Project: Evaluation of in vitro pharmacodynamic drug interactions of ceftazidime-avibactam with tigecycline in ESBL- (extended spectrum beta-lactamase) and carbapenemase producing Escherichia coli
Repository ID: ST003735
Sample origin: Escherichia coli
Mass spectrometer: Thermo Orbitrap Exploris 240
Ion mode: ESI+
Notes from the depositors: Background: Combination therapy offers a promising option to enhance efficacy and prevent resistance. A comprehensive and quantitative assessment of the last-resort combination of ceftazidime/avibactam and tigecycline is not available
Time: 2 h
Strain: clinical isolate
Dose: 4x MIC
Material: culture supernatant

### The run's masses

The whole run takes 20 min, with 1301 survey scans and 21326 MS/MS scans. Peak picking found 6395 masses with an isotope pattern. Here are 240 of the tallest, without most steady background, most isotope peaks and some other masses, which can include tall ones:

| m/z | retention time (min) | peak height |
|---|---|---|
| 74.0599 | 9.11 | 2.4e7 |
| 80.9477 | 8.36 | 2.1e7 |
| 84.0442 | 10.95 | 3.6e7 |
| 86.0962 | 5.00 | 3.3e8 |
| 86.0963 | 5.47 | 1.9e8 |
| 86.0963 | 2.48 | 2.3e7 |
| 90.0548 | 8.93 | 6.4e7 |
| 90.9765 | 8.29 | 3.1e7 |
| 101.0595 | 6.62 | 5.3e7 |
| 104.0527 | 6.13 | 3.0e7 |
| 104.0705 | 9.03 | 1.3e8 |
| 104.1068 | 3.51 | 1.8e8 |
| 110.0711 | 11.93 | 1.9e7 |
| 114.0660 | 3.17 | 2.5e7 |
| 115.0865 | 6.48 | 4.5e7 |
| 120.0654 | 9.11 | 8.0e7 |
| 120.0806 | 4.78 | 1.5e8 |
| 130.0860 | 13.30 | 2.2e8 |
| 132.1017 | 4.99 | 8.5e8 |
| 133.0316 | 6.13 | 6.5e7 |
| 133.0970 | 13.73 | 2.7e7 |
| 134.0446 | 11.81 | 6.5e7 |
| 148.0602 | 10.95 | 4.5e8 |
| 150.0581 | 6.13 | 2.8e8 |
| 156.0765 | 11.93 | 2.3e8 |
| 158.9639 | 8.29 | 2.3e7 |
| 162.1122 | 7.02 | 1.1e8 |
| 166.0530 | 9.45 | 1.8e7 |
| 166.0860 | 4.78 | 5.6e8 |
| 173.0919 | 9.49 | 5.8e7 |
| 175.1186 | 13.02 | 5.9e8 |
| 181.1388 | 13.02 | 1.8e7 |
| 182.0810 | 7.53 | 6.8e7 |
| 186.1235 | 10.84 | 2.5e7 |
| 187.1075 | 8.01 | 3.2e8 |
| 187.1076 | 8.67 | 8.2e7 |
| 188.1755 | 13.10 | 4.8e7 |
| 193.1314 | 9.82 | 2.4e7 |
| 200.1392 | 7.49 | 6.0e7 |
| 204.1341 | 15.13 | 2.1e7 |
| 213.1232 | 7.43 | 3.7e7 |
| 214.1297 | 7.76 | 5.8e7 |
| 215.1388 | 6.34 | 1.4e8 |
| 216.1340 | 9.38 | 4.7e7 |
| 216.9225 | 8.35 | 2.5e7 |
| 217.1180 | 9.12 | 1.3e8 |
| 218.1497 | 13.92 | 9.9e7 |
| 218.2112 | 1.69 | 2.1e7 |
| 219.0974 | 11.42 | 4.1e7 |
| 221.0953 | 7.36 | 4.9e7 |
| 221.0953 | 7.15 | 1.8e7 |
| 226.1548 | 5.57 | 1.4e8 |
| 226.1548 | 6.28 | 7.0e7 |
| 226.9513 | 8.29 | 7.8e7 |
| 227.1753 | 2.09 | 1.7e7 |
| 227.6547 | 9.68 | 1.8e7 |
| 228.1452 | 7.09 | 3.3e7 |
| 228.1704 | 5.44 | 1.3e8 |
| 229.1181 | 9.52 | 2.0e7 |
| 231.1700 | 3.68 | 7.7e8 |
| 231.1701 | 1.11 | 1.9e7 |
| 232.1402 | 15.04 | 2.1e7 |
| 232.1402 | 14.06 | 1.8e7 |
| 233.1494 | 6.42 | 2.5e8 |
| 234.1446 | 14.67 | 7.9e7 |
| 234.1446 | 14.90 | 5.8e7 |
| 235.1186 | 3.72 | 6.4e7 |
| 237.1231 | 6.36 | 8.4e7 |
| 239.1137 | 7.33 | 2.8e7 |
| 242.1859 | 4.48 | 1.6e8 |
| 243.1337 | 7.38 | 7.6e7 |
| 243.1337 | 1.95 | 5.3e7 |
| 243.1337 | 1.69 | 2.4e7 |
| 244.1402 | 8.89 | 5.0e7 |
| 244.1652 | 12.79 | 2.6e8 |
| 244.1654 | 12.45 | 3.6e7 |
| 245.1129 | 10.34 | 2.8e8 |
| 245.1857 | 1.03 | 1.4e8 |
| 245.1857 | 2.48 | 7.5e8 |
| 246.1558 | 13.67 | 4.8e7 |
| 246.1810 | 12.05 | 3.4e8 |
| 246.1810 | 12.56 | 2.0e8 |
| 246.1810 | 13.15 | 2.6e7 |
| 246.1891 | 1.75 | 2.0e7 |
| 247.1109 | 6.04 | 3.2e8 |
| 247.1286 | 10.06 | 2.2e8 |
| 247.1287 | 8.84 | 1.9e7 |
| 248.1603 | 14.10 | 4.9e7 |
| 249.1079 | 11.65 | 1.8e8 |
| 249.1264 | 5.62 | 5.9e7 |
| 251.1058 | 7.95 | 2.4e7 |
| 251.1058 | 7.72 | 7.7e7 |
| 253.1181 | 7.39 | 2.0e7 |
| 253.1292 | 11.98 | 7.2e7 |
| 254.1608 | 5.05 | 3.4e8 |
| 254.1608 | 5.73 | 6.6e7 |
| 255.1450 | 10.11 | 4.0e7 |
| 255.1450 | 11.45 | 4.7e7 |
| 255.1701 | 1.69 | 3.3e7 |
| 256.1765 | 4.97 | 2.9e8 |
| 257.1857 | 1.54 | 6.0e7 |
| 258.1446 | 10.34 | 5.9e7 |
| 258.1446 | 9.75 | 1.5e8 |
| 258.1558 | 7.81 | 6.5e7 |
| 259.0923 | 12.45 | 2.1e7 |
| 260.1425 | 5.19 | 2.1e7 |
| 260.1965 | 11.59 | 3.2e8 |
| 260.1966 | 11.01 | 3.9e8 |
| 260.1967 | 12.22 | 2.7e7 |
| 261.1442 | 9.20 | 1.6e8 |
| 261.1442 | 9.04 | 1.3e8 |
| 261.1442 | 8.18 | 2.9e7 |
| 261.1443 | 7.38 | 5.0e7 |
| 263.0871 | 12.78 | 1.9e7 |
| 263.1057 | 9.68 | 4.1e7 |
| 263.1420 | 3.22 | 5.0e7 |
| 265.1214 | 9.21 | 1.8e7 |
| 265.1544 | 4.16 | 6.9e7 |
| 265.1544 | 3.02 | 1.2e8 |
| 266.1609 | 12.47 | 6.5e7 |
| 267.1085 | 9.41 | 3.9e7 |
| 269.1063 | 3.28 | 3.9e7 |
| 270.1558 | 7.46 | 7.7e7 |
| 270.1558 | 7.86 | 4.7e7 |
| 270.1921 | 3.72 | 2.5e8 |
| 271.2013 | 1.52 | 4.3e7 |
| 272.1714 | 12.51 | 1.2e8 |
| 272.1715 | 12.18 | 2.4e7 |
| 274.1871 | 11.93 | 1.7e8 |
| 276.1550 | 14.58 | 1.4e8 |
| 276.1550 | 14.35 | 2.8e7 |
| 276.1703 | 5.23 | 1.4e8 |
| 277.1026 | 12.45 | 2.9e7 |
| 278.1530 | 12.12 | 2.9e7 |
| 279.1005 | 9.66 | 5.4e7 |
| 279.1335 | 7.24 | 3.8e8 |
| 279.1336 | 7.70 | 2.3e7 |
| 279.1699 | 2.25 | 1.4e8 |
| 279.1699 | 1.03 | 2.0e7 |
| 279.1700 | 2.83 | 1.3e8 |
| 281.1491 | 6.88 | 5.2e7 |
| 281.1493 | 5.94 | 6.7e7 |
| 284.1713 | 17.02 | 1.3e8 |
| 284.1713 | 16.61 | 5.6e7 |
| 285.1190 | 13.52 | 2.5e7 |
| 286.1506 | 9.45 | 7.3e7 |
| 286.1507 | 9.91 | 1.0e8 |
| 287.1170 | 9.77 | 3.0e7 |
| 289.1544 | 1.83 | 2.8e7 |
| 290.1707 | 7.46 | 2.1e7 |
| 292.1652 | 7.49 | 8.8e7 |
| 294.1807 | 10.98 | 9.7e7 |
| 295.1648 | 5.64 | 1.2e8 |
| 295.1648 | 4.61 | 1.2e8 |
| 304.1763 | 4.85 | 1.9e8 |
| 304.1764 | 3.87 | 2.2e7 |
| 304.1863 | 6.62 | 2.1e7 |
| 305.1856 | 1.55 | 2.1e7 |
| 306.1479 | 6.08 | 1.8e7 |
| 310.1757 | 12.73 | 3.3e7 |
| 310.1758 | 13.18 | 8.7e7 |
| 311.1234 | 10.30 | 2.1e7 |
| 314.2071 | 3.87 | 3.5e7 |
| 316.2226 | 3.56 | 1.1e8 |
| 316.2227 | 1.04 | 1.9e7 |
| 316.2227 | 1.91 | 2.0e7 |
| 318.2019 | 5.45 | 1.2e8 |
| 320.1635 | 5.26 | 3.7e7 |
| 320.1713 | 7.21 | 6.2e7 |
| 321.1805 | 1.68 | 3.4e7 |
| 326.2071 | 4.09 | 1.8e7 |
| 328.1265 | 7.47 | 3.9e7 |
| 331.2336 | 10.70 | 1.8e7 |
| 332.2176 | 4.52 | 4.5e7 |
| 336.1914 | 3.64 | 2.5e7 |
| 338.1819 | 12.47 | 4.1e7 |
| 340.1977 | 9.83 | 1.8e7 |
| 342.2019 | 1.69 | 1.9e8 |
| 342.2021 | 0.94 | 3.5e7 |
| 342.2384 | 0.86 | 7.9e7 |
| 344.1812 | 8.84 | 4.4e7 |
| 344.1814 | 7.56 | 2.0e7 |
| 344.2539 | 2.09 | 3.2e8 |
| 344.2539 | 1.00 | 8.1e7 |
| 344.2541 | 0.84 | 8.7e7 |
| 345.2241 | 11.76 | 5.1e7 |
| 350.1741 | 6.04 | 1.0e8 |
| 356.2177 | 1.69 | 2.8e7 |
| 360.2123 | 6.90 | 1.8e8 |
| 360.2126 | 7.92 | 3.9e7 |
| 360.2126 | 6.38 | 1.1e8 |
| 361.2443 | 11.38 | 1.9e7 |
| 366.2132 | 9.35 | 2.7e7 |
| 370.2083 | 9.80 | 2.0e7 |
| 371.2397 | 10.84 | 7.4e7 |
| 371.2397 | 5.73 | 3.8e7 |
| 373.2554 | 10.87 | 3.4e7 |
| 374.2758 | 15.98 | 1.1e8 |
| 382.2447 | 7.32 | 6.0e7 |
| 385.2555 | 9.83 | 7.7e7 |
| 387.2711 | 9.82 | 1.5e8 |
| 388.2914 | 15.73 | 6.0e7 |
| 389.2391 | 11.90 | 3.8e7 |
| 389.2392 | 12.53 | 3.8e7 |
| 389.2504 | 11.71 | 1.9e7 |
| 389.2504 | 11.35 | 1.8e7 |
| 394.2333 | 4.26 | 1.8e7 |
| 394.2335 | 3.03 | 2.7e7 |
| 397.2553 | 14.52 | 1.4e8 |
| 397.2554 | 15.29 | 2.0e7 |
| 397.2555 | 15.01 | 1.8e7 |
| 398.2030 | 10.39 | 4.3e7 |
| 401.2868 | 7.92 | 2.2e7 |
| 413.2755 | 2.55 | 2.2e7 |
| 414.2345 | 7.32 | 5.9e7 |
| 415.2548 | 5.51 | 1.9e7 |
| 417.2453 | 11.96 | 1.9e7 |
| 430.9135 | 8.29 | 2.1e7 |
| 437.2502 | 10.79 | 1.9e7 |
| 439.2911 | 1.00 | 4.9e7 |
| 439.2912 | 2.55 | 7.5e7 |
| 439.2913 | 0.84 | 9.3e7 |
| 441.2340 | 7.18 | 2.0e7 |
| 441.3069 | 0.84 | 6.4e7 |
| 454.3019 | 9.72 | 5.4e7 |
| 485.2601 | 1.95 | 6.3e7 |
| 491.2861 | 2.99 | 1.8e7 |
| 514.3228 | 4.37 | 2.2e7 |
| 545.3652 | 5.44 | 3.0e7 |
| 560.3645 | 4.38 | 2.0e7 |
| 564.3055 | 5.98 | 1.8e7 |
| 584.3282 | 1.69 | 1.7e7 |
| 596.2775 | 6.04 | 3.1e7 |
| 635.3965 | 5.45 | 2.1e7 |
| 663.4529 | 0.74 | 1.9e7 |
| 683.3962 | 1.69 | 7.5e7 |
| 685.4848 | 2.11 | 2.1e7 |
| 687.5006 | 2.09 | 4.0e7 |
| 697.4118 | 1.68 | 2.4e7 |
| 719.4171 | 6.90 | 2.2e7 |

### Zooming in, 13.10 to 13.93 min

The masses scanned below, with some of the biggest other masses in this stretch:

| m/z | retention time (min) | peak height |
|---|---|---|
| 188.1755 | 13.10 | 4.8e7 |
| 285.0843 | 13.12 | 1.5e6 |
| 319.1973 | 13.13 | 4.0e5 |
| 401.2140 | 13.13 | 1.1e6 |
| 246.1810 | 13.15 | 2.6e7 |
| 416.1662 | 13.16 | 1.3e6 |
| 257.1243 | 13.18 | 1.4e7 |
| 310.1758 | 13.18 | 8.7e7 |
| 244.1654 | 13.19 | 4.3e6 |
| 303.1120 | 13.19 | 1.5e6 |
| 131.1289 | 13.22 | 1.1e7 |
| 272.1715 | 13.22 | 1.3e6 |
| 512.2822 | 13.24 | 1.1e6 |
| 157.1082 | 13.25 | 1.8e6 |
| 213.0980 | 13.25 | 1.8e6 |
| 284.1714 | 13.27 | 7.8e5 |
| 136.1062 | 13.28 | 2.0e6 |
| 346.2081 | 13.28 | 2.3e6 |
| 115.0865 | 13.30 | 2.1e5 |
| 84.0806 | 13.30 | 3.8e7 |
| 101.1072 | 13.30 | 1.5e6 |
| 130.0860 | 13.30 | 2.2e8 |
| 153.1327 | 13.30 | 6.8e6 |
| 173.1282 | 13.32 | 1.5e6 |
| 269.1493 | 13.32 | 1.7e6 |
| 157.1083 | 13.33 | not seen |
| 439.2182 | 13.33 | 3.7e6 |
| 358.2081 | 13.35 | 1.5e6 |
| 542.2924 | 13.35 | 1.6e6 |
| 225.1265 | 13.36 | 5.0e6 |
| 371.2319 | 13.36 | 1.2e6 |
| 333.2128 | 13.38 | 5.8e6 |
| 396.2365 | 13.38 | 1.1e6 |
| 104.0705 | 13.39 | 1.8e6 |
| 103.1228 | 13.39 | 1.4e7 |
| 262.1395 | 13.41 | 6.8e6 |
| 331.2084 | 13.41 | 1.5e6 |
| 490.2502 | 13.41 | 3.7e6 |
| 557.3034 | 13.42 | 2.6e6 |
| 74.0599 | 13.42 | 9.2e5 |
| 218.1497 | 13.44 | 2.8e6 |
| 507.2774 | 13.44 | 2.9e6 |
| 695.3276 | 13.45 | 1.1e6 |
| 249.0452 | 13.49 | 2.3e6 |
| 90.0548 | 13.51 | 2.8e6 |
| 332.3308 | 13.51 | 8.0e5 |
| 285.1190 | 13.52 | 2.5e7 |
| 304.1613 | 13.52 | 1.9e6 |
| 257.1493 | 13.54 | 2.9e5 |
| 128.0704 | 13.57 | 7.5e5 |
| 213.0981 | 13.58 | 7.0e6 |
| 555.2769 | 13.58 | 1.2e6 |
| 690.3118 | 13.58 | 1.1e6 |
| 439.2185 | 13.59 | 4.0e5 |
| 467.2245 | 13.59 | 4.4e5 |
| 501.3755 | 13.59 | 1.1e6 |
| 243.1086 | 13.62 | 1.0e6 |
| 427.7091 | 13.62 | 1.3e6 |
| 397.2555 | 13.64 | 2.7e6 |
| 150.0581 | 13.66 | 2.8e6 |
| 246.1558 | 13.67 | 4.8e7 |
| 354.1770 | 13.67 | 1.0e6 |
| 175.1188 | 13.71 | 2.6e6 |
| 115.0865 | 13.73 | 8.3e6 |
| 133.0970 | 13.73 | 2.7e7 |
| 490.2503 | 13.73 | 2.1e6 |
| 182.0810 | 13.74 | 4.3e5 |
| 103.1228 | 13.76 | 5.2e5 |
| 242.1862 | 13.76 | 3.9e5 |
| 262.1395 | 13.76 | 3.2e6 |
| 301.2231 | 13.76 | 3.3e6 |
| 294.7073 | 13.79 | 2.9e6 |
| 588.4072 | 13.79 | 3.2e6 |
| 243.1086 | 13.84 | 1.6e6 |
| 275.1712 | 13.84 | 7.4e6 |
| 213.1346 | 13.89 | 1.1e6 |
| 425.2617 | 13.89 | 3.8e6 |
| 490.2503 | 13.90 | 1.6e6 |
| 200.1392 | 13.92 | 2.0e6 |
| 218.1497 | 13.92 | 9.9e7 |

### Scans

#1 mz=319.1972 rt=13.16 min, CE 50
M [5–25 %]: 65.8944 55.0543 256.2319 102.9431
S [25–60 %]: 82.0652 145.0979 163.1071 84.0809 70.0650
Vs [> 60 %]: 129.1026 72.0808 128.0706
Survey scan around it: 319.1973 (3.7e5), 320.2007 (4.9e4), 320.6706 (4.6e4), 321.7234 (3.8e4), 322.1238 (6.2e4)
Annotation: Ion C13H27N4O5+, likely [M+H]+ of C13H26N4O5; structure open.
Peak assignments: 55.0543 C4H7+; 70.0650 C4H8N+; 72.0808 C4H10N+; 82.0652 C5H8N+; 84.0809 C5H10N+; 128.0706 C6H10NO2+; 129.1026 C6H13N2O+; 145.0979 C6H13N2O2+; 163.1071 C6H15N2O3+

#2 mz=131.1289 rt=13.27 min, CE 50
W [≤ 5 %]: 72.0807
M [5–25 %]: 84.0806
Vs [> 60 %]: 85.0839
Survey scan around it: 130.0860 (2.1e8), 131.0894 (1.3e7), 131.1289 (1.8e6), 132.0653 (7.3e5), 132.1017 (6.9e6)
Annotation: [M+H]+ of C5H14N4, probably Agmatine, N=C(N)NCCCCN. Much of the strong signal is not assigned to this ion. The spectrum may be mixed.

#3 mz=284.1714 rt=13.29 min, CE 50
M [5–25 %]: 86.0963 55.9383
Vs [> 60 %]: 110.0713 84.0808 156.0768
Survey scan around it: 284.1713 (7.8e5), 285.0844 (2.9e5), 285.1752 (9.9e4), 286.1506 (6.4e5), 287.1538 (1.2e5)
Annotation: Likely lysylhistidine, NCCCCC(N)C(=O)NC(Cc1cnc[nH]1)C(=O)O or a close isomer (C12H21N5O3, [M+H]+). Class: Carboxylic acids and derivatives.
Peak assignments: 84.0808 C5H10N+; 86.0963 C5H12N+; 110.0713 C5H8N3+; 156.0768 C6H10N3O2+

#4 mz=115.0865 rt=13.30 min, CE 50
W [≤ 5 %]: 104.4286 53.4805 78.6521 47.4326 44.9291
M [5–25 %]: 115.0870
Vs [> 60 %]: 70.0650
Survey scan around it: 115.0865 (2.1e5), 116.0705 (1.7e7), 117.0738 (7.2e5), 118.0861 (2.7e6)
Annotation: Ion C5H11N2O+, likely [M+H]+ of C5H10N2O; structure open. Class: Carboxylic acids and derivatives. A better scan would help confirm this.
Possible structures for C5H10N2O [M+H]+ (probability): 0.29 prolinamide, NC(=O)C1CCCN1; 0.71 not listed
Peak assignments: 70.0650 C4H8N+ (loss of CH3NO); 115.0870 C5H11N2O+ precursor

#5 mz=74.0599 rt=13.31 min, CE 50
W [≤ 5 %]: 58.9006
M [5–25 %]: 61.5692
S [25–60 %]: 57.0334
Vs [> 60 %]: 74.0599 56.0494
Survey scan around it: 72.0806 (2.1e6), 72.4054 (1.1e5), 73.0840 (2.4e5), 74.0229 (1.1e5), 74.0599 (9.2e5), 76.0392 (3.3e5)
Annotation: Ion C3H8NO+, likely [M+H]+ of C3H7NO; structure open.
Possible structures for C3H7NO [M+H]+ (probability): 0.28 2-aminoprop-2-en-1-ol, C=C(N)CO; 0.14 Propanamide, CCC(N)=O; 0.09 Aminoacetone, CC(=O)CN; 0.08 N-Methylacetamide, CNC(C)=O; 0.03 1-(methylideneamino)ethanol, C=NC(C)O; 0.38 not listed
Peak assignments: 56.0494 C3H6N+ (loss of H2O); 57.0334 C3H5O+ (loss of NH3); 74.0599 C3H8NO+ precursor

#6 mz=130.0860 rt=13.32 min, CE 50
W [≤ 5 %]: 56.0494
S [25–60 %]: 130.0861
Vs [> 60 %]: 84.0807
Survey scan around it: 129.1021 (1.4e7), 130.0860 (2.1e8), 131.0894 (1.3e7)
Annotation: [M+H]+ of C6H11NO2; best candidate, uncertain: Pipecolic acid, O=C(O)C1CCCCN1. Class: Carboxylic acids and derivatives.
Possible structures for C6H11NO2 [M+H]+ (probability): 0.67 Pipecolic acid, O=C(O)C1CCCCN1; 0.33 not listed
Peak assignments: 84.0807 C5H10N+ (loss of CH2O2); 130.0861 C6H12NO2+ precursor

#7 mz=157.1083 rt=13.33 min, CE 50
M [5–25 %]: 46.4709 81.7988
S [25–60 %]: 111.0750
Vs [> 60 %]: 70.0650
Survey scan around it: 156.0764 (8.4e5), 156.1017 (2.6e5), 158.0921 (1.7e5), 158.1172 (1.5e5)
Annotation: Tentative composition C6H13N4O+.
Possible structures for C6H14N4O2 [M+H-H2O]+ (probability): 0.11 Arginine, NC(N)=NCCCC(N)C(=O)O; 0.89 not listed
Peak assignments: 70.0650 C4H8N+ (loss of C2H5N3O)

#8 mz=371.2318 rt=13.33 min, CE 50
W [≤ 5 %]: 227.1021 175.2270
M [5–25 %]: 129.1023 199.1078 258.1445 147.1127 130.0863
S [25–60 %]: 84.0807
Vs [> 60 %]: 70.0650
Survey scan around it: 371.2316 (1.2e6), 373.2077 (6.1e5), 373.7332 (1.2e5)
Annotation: Tentative composition C22H31N2O3+. A better scan would help confirm this.
Peak assignments: 70.0650 C4H8N+; 84.0807 C5H10N+; 129.1023 C6H13N2O+; 130.0863 C6H12NO2+; 147.1127 C6H15N2O2+; 199.1078 C9H15N2O3+

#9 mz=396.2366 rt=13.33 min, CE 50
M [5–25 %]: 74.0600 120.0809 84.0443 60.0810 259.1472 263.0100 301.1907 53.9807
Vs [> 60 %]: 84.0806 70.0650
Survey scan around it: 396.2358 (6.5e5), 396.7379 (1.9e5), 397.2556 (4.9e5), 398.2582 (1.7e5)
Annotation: By mass alone: 120.0809 C8H10N+, 84.0806 C5H10N+, 84.0443 C4H6NO+, 74.0600 C3H8NO+, 70.0650 C4H8N+, 60.0810 C3H10N+. Often a marker: 120.0809 (phenylalanine immonium), 84.0806 (lysine or pipecolate immonium), 70.0650 (proline immonium); isomers are possible. Tentative formulas, best first: C21H34NO6+ 0.23. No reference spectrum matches.

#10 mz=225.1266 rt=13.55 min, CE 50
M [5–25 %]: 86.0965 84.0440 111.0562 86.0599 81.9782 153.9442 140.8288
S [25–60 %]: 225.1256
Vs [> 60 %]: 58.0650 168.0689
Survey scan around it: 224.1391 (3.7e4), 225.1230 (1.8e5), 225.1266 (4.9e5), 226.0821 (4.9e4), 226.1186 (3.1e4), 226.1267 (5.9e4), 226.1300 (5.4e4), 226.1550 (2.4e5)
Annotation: Ion formula C8H21N2O3S+; adduct and structure open. Class: Organic sulfonic acids and derivatives.
Peak assignments: 58.0650 C3H8N+; 84.0440 C4H6NO+; 86.0599 C4H8NO+; 86.0965 C5H12N+; 111.0562 C5H7N2O+; 168.0689 C5H14NO3S+ (loss of C3H7N); 225.1256 C8H21N2O3S+ precursor

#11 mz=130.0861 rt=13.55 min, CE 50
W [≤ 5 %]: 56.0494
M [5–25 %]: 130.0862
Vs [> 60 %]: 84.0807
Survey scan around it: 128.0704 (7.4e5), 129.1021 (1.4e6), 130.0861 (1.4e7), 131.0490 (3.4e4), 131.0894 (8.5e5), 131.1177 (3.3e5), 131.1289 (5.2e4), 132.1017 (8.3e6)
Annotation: Ion formula C6H12NO2+; adduct and structure open. Class: Carboxylic acids and derivatives. Possibly formed in the source.
Peak assignments: 84.0807 C5H10N+ (loss of CH2O2); 130.0862 C6H12NO2+ precursor

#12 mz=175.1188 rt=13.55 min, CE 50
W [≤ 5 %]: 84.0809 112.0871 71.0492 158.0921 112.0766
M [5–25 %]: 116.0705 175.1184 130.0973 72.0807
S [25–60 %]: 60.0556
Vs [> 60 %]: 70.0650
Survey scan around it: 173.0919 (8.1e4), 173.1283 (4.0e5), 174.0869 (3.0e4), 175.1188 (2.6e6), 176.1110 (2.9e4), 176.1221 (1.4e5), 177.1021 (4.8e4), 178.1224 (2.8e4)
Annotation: C6H14N4O2, seen as [M+H]+. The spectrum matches Arginine, OC(=O)C(N)CCCNC(=N)N (MSI level 2). (Organic acids and derivatives / Carboxylic acids and derivatives).
Peak assignments: 70.0650 C4H8N+; 71.0492 C4H7O+; 72.0807 C4H10N+; 112.0871 C5H10N3+ (loss of CH5NO2); 116.0705 C5H10NO2+ (piece *CCCC(N)C(=O)O); 130.0973 C5H12N3O+ (loss of CH3NO); 158.0921 C6H12N3O2+ (loss of NH3); 175.1184 C6H15N4O2+ precursor

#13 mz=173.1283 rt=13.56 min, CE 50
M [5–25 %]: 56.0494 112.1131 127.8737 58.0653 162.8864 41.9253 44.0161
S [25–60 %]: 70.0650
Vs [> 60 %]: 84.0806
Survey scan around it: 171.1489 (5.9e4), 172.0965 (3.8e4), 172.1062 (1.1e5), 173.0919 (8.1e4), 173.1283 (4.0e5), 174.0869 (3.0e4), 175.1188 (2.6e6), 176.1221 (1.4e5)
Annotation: Ion formula C8H17N2O2+; adduct and structure open. Class: Carboxylic acids and derivatives.
Possible structures for C8H16N2O2 [M+H]+ (probability): 0.05 2-amino-6-(ethylideneamino)hexanoic acid, CC=NCCCCC(N)C(=O)O; 0.04 6-amino-2-(ethenylamino)hexanoic acid, C=CNC(CCCCN)C(=O)O; 0.03 NC(CCCCN1CC1)C(=O)O (in silico); 0.88 not listed
Peak assignments: 56.0494 C3H6N+; 58.0653 C3H8N+; 70.0650 C4H8N+; 84.0806 C5H10N+ (loss of C3H7NO2)

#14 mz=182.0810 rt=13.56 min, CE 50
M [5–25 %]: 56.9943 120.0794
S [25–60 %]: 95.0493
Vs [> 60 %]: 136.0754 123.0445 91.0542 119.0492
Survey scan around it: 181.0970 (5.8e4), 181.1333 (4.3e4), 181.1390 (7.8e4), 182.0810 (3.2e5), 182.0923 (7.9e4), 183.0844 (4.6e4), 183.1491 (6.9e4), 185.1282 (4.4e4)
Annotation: C9H11NO3, seen as [M+H]+. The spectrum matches Tyrosine, NC(Cc1ccc(O)cc1)C(=O)O (MSI level 2). Class: Organic acids and derivatives > Carboxylic acids and derivatives.
Peak assignments: 91.0542 C7H7+ benzyl/tropylium; 95.0493 C6H7O+ (piece *c1ccc(O)cc1); 119.0492 C8H7O+ (loss of CH5NO2); 123.0445 C7H7O2+ (loss of C2H5NO); 136.0754 C8H10NO+ tyrosine immonium

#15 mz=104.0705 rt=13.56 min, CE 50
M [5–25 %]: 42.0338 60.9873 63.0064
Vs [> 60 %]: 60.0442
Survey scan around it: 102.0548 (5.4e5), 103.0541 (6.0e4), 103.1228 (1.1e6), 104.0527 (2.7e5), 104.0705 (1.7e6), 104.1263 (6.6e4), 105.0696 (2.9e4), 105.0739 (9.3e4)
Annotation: Ion formula C4H10NO2+; adduct and structure open.
Peak assignments: 42.0338 C2H4N+ (loss of C2H6O2); 60.0442 C2H6NO+ (loss of C2H4O)

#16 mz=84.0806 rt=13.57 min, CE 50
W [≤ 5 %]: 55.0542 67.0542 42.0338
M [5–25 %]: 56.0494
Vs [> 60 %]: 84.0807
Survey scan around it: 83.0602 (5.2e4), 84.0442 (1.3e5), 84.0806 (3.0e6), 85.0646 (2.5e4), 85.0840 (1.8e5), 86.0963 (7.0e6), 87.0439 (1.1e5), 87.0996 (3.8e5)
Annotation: This mass peaks at the same time as that of scan 6, which has this ion among its fragments, so it may be a piece broken off in the ion source. From this scan alone: Ion formula C5H10N+; adduct and structure open.
Possible structures (probability): 0.14 Prolinol, OCC1CCCN1 as [M+H-H2O]+; 0.10 piperidin-3-ol, OC1CCCNC1 as [M+H-H2O]+; 0.05 Tetrahydropyridine, C1=CNCCC1 as [M+H]+; 0.71 not listed
Peak assignments: 42.0338 C2H4N+ (loss of C3H6); 55.0542 C4H7+ (loss of CH3N); 56.0494 C3H6N+ (loss of C2H4); 67.0542 C5H7+ (loss of NH3); 84.0807 C5H10N+ precursor

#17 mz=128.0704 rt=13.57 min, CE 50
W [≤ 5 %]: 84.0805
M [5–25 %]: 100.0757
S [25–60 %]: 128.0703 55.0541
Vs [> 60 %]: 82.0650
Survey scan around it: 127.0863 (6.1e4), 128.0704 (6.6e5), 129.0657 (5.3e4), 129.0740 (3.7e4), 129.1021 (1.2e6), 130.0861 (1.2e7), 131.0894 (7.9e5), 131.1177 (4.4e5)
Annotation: Ion formula C6H10NO2+; adduct and structure open.
Possible structures (probability): 0.31 O=C(O)C1=NCCCC1 as [M+H]+; 0.07 Isoguvacine, O=C(O)C1=CCNCC1 as [M+H]+; 0.04 O=C(O)C1CCC(O)CN1 as [M+H-H2O]+; 0.04 4-Methylene-proline, C=C1CNC(C(=O)O)C1 as [M+H]+; 0.54 not listed
Peak assignments: 55.0541 C4H7+ (loss of C2H3NO2); 82.0650 C5H8N+ (loss of CH2O2); 84.0805 C5H10N+ (loss of CO2); 100.0757 C5H10NO+ (loss of CO); 128.0703 C6H10NO2+ precursor

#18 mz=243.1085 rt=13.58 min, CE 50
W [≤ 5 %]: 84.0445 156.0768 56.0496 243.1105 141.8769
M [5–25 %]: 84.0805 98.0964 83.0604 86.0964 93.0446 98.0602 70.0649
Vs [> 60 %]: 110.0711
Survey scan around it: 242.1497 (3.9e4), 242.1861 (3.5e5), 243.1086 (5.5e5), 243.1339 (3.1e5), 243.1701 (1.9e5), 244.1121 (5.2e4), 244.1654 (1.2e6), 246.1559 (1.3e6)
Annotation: Ion formula C9H15N4O4+; adduct and structure open. Class: Carboxylic acids and derivatives.
Peak assignments: 70.0649 C4H8N+; 83.0604 C4H7N2+; 84.0445 C4H6NO+; 84.0805 C5H10N+; 86.0964 C5H12N+; 93.0446 C5H5N2+; 98.0602 C5H8NO+; 98.0964 C6H12N+; 110.0711 C5H8N3+; 243.1105 C9H15N4O4+ precursor

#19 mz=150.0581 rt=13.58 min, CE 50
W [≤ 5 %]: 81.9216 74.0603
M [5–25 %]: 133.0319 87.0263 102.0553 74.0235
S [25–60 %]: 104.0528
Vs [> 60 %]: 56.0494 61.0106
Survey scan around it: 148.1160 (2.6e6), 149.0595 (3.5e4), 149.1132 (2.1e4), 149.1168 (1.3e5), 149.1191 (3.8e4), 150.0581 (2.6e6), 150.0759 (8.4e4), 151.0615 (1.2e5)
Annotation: [M+H]+, C5H11NO2S, CSCCC(N)C(=O)O, Methionine [level 2]. (Organic acids and derivatives / Carboxylic acids and derivatives).
Peak assignments: 56.0494 C3H6N+ (loss of C2H6O2S); 61.0106 C2H5S+ (loss of C3H7NO2); 74.0235 C2H4NO2+ (loss of C3H8S); 74.0603 C3H8NO+ (loss of C2H4OS); 87.0263 C4H7S+ (loss of CH5NO2); 102.0553 C4H8NO2+ (loss of CH4S); 104.0528 C4H10NS+ (loss of CH2O2); 133.0319 C5H9O2S+ (loss of NH3)

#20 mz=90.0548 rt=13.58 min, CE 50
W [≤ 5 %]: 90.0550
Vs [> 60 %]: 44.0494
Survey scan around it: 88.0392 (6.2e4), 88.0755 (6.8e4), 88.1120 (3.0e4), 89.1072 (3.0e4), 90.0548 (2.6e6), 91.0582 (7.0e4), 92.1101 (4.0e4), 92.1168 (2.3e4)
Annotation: Ion formula C3H8NO2+; adduct and structure open.
Possible structures for C3H7NO2 [M+H]+ (probability): 0.05 Alanine, CC(N)C(=O)O; 0.04 Sarcosine, CNCC(=O)O; 0.04 beta-Alanine, NCCC(=O)O; 0.87 not listed
Peak assignments: 44.0494 C2H6N+ (loss of CH2O2); 90.0550 C3H8NO2+ precursor

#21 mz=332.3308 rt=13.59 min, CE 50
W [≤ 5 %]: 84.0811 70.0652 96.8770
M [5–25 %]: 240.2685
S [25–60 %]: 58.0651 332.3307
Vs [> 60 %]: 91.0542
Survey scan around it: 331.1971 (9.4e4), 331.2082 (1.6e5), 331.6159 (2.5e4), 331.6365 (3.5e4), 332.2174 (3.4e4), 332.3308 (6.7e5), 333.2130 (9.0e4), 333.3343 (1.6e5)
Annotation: Ion formula C23H42N+; adduct and structure open. Class: Benzene and substituted derivatives.
Peak assignments: 58.0651 C3H8N+; 84.0811 C5H10N+; 91.0542 C7H7+; 240.2685 C16H34N+ (loss of C7H8); 332.3307 C23H42N+ precursor

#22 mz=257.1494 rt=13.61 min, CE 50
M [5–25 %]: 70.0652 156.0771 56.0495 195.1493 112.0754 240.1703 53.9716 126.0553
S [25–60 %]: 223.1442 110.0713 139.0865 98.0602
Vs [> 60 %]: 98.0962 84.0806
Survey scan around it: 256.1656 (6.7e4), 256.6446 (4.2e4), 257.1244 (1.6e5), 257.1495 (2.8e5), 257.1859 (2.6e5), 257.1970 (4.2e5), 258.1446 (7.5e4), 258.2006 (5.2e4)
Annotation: Ion C12H21N2O4+, likely [M+H]+ of C12H20N2O4; structure open. Class: Carboxylic acids and derivatives. A better scan would help confirm this. The spectrum may be mixed.
Possible structures for C12H20N2O4 [M+H]+ (probability): 0.09 CCC(C)C(NC(=O)CN1CCCC1=O)C(=O)O; 0.05 CC(C)CC(NC(=O)C1CCCN1C=O)C(=O)O (in silico); 0.05 CCC(C)C(NC(=O)C1CCCN1C=O)C(=O)O (in silico); 0.03 CC(C)CC(NC(=O)CN1CCCC1=O)C(=O)O; 0.78 not listed
Peak assignments: 56.0495 C3H6N+; 70.0652 C4H8N+; 84.0806 C5H10N+; 98.0602 C5H8NO+; 98.0962 C6H12N+; 126.0553 C6H8NO2+; 139.0865 C7H11N2O+; 195.1493 C11H19N2O+ (loss of CH2O3)

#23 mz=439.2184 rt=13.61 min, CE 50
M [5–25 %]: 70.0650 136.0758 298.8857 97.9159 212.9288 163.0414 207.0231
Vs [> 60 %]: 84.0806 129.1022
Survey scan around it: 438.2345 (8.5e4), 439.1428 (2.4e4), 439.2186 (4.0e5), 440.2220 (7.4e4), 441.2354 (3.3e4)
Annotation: Tentatively Tyr-Lys-Glu, NCCCCC(NC(=O)C(N)Cc1ccc(O)cc1)C(=O)NC(CCC(=O)O)C(=O)O or a related isomer (C20H30N4O7, [M+H]+).
Possible structures for C20H30N4O7 [M+H]+ (probability): 0.13 Tyr-Lys-Glu, NCCCCC(NC(=O)C(N)Cc1ccc(O)cc1)C(=O)NC(CCC(=O)O)C(=O)O; 0.09 Lys-Tyr-Glu, NCCCCC(N)C(=O)NC(Cc1ccc(O)cc1)C(=O)NC(CCC(=O)O)C(=O)O; 0.78 not listed
Peak assignments: 70.0650 C4H8N+; 84.0806 C5H10N+; 129.1022 C6H13N2O+; 136.0758 C8H10NO+

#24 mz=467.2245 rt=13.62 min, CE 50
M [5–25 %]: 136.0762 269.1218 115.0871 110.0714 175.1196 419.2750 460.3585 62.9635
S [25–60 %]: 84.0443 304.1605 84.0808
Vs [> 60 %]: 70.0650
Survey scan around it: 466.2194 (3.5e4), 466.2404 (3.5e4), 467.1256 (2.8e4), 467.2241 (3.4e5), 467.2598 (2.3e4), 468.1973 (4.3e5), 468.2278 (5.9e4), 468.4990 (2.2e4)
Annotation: Tentatively Arg-Glu-Tyr, NC(N)=NCCCC(N)C(=O)NC(CCC(=O)O)C(=O)NC(Cc1ccc(O)cc1)C(=O)O or a related isomer (C20H30N6O7, [M+H]+). Class: Polypeptides.
Possible structures for C20H30N6O7 [M+H]+ (probability): 0.23 Arg-Glu-Tyr, NC(N)=NCCCC(N)C(=O)NC(CCC(=O)O)C(=O)NC(Cc1ccc(O)cc1)C(=O)O; 0.03 Glu-Arg-Tyr, NC(N)=NCCCC(NC(=O)C(N)CCC(=O)O)C(=O)NC(Cc1ccc(O)cc1)C(=O)O; 0.74 not listed
Peak assignments: 70.0650 C4H8N+; 84.0443 C4H6NO+; 84.0808 C5H10N+; 110.0714 C5H8N3+; 115.0871 C5H11N2O+; 136.0762 C8H10NO+; 175.1196 C6H15N4O2+; 304.1605 C11H22N5O5+

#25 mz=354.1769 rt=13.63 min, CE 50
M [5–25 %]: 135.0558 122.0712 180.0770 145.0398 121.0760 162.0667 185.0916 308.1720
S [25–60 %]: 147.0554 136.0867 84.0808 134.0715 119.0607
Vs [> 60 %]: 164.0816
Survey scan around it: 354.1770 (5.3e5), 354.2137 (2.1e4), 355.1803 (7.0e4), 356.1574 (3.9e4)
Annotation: Ion C15H24N5O5+, likely [M+H]+ of C15H23N5O5; structure open.
Peak assignments: 84.0808 C5H10N+; 119.0607 C7H7N2+; 121.0760 C7H9N2+; 122.0712 C6H8N3+; 134.0715 C7H8N3+; 135.0558 C7H7N2O+; 136.0867 C7H10N3+; 145.0398 C8H5N2O+; 147.0554 C8H7N2O+; 162.0667 C8H8N3O+; 164.0816 C8H10N3O+; 180.0770 C8H10N3O2+; 185.0916 C8H13N2O3+; 308.1720 C14H22N5O3+ (loss of CH2O2)

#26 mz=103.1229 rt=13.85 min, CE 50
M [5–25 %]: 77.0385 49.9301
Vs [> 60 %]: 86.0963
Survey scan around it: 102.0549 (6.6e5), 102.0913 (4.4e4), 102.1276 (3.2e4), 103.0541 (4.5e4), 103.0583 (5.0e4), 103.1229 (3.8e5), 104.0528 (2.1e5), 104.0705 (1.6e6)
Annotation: Ion C5H15N2+, likely [M+H]+ of C5H14N2; structure open. Class: Organonitrogen compounds.
Peak assignments: 86.0963 C5H12N+ (loss of NH3)

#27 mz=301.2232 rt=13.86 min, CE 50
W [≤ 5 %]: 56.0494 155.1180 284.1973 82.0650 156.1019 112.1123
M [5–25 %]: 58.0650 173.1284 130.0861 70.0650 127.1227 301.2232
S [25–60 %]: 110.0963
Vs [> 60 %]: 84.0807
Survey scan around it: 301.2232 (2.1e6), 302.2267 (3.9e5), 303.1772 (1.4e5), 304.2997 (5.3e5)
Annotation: Ion C14H29N4O3+, likely [M+H]+ of C14H28N4O3; structure open. Class: Carboxylic acids and derivatives.
Peak assignments: 56.0494 C3H6N+; 58.0650 C3H8N+; 70.0650 C4H8N+; 84.0807 C5H10N+; 110.0963 C7H12N+; 127.1227 C7H15N2+; 130.0861 C6H12NO2+; 155.1180 C8H15N2O+; 173.1284 C8H17N2O2+; 301.2232 C14H29N4O3+ precursor

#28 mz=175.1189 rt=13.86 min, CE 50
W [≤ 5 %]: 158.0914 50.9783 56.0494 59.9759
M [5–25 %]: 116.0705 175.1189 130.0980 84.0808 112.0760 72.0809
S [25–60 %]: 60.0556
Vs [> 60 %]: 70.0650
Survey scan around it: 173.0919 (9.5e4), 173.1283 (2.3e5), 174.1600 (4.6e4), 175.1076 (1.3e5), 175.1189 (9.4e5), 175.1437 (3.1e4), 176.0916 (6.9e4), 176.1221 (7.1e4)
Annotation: [M+H]+, C6H14N4O2, N=C(N)NCCCC(N)C(=O)O, Arginine [level 2] Stereochemistry is not determined. (Organic acids and derivatives > Carboxylic acids and derivatives).
Peak assignments: 70.0650 C4H8N+; 72.0809 C4H10N+; 116.0705 C5H10NO2+ (piece *CCCC(N)C(=O)O); 130.0980 C5H12N3O+ (loss of CH3NO); 158.0914 C6H12N3O2+ (loss of NH3); 175.1189 C6H15N4O2+ precursor

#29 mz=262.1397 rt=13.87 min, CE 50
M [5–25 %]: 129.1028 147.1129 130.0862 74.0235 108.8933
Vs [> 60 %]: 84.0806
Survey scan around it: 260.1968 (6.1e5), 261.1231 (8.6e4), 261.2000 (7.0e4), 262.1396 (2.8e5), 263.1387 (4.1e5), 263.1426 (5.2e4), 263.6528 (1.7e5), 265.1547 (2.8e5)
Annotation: Ion C10H20N3O5+, likely [M+H]+ of C10H19N3O5; structure open. Class: Carboxylic acids and derivatives.
Possible structures for C10H19N3O5 [M+H]+ (probability): 0.48 Aspartylysine, NCCCCC(NC(=O)CC(N)C(=O)O)C(=O)O; 0.03 Alpha-Aspartyl-lysine, NCCCCC(NC(=O)C(N)CC(=O)O)C(=O)O; 0.49 not listed
Peak assignments: 74.0235 C2H4NO2+; 84.0806 C5H10N+; 129.1028 C6H13N2O+; 130.0862 C6H12NO2+; 147.1129 C6H15N2O2+

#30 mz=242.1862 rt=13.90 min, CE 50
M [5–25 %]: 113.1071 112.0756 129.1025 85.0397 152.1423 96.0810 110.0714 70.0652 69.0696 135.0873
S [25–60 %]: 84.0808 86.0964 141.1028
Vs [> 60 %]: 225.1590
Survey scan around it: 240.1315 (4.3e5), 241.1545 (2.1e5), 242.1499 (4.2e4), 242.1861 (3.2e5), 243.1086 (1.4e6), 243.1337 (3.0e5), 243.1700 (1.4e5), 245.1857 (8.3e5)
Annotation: Ion C12H24N3O2+, likely [M+H]+ of C12H23N3O2; structure open.
Possible structures for C12H23N3O2 [M+H]+ (probability): 0.34 3-(4-aminobutyl)-6-(2-methylpropyl)piperazine-2,5-dione, CC(C)CC1NC(=O)C(CCCCN)NC1=O; 0.12 3-(4-aminobutyl)-6-[(2S)-butan-2-yl]piperazine-2,5-dione, CCC(C)C1NC(=O)C(CCCCN)NC1=O (in silico); 0.54 not listed
Peak assignments: 69.0696 C5H9+; 70.0652 C4H8N+; 84.0808 C5H10N+; 85.0397 C3H5N2O+; 86.0964 C5H12N+; 96.0810 C6H10N+; 110.0714 C5H8N3+; 112.0756 C6H10NO+; 113.1071 C6H13N2+; 129.1025 C6H13N2O+; 141.1028 C7H13N2O+; 152.1423 C10H18N+ (loss of C2H6N2O2); 225.1590 C12H21N2O2+ (loss of NH3)

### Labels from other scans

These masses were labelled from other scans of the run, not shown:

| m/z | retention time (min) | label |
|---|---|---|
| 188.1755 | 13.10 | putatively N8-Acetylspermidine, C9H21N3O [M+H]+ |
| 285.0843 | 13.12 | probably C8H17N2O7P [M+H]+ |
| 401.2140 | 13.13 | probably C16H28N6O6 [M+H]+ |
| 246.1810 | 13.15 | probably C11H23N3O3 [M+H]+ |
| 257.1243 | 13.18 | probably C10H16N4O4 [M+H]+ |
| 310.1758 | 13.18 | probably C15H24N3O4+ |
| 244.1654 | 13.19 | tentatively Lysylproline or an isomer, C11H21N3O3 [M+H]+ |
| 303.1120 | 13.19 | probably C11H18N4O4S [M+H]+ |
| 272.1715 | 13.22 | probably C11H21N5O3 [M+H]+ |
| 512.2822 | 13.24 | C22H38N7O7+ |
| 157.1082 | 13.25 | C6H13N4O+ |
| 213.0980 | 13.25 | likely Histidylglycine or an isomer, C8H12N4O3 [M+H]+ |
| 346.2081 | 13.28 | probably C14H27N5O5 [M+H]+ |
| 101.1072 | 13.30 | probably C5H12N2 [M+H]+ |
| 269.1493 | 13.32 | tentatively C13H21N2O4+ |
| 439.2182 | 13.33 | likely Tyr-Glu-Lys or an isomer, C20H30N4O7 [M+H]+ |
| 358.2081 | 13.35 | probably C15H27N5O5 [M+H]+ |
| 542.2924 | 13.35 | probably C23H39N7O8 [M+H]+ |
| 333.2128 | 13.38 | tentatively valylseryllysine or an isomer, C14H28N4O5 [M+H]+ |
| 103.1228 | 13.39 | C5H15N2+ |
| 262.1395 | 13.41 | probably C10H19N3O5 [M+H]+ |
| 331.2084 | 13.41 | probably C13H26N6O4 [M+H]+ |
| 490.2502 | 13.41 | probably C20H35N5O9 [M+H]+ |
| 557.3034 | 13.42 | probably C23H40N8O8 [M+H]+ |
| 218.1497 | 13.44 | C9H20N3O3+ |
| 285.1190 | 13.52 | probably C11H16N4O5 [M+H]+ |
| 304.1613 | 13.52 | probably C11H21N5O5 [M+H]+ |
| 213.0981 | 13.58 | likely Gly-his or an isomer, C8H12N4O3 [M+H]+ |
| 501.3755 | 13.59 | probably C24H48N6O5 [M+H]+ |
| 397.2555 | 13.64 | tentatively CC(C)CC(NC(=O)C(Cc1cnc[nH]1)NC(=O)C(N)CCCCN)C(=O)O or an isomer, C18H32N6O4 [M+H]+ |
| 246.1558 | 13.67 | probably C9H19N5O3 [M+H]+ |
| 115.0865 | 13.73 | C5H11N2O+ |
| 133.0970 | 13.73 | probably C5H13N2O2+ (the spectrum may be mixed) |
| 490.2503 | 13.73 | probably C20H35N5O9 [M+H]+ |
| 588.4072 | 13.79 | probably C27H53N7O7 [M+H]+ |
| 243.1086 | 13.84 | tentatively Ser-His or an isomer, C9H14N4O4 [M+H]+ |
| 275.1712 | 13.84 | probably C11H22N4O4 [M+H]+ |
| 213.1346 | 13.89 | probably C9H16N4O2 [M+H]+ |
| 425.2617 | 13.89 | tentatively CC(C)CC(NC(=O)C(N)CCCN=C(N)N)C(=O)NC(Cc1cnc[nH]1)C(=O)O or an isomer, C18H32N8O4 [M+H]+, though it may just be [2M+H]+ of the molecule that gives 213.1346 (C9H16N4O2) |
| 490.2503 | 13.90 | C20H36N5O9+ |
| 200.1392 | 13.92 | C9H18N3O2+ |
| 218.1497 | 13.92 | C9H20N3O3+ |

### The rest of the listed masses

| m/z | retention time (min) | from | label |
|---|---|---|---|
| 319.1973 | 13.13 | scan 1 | probably C13H26N4O5 [M+H]+ |
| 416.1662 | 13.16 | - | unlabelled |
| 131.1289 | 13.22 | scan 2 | likely Agmatine, C5H14N4 [M+H]+ (the spectrum may be mixed) |
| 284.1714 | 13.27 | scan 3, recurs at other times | likely lysylhistidine or an isomer, C12H21N5O3 [M+H]+ (perhaps background, or a peak's tail) |
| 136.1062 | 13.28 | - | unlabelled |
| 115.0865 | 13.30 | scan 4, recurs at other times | probably C5H10N2O [M+H]+ (perhaps background, or a peak's tail) |
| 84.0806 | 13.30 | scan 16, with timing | C5H10N+, probably an in-source fragment of the molecule that gives 130.0860 (tentatively Pipecolic acid) |
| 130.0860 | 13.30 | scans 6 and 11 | tentatively Pipecolic acid, C6H11NO2 [M+H]+ |
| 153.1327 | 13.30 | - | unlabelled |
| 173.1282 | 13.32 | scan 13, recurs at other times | C8H17N2O2+ (perhaps background, or a peak's tail) |
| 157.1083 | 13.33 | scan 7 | tentatively C6H13N4O+ (not in the survey scan, so doubtful) |
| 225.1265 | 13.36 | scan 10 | C8H21N2O3S+ |
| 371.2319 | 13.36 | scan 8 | tentatively C22H31N2O3+ |
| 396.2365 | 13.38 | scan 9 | unlabelled |
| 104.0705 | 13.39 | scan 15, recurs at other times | C4H10NO2+ (perhaps background, or a peak's tail) |
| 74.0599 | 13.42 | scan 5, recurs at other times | probably C3H7NO [M+H]+ (perhaps background, or a peak's tail) |
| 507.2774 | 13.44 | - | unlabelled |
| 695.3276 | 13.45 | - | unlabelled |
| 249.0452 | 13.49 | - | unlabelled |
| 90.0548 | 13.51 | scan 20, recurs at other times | C3H8NO2+ (perhaps background, or a peak's tail) |
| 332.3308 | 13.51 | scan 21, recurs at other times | C23H42N+ (perhaps background, or a peak's tail) |
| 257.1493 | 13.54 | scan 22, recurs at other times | probably C12H20N2O4 [M+H]+ (the spectrum may be mixed) (perhaps background, or a peak's tail) |
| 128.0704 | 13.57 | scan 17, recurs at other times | C6H10NO2+ (perhaps background, or a peak's tail) |
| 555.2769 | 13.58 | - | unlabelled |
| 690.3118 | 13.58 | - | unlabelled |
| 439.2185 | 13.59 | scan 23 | tentatively Tyr-Lys-Glu or an isomer, C20H30N4O7 [M+H]+ |
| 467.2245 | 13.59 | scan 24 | tentatively Arg-Glu-Tyr or an isomer, C20H30N6O7 [M+H]+ |
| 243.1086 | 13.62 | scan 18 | C9H15N4O4+ |
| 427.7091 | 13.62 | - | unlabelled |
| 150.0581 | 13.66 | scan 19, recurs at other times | putatively Methionine, C5H11NO2S [M+H]+ (perhaps background, or a peak's tail) |
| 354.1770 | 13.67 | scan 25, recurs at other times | probably C15H23N5O5 [M+H]+ (perhaps background, or a peak's tail) |
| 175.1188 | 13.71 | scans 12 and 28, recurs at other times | putatively Arginine, C6H14N4O2 [M+H]+ (perhaps background, or a peak's tail) |
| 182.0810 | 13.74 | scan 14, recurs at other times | putatively Tyrosine, C9H11NO3 [M+H]+ (perhaps background, or a peak's tail) |
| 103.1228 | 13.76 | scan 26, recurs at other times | probably C5H14N2 [M+H]+ (perhaps background, or a peak's tail) |
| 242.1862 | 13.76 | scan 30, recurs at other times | probably C12H23N3O2 [M+H]+ (perhaps background, or a peak's tail) |
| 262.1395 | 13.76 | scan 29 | probably C10H19N3O5 [M+H]+ |
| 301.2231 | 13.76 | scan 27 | probably C14H28N4O3 [M+H]+ |
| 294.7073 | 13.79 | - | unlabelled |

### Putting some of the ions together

- At 13.30 min, 2 masses probably come from one molecule, tentatively Pipecolic acid (C6H11NO2): 130.0860 [M+H]+ and 84.0806 fragment.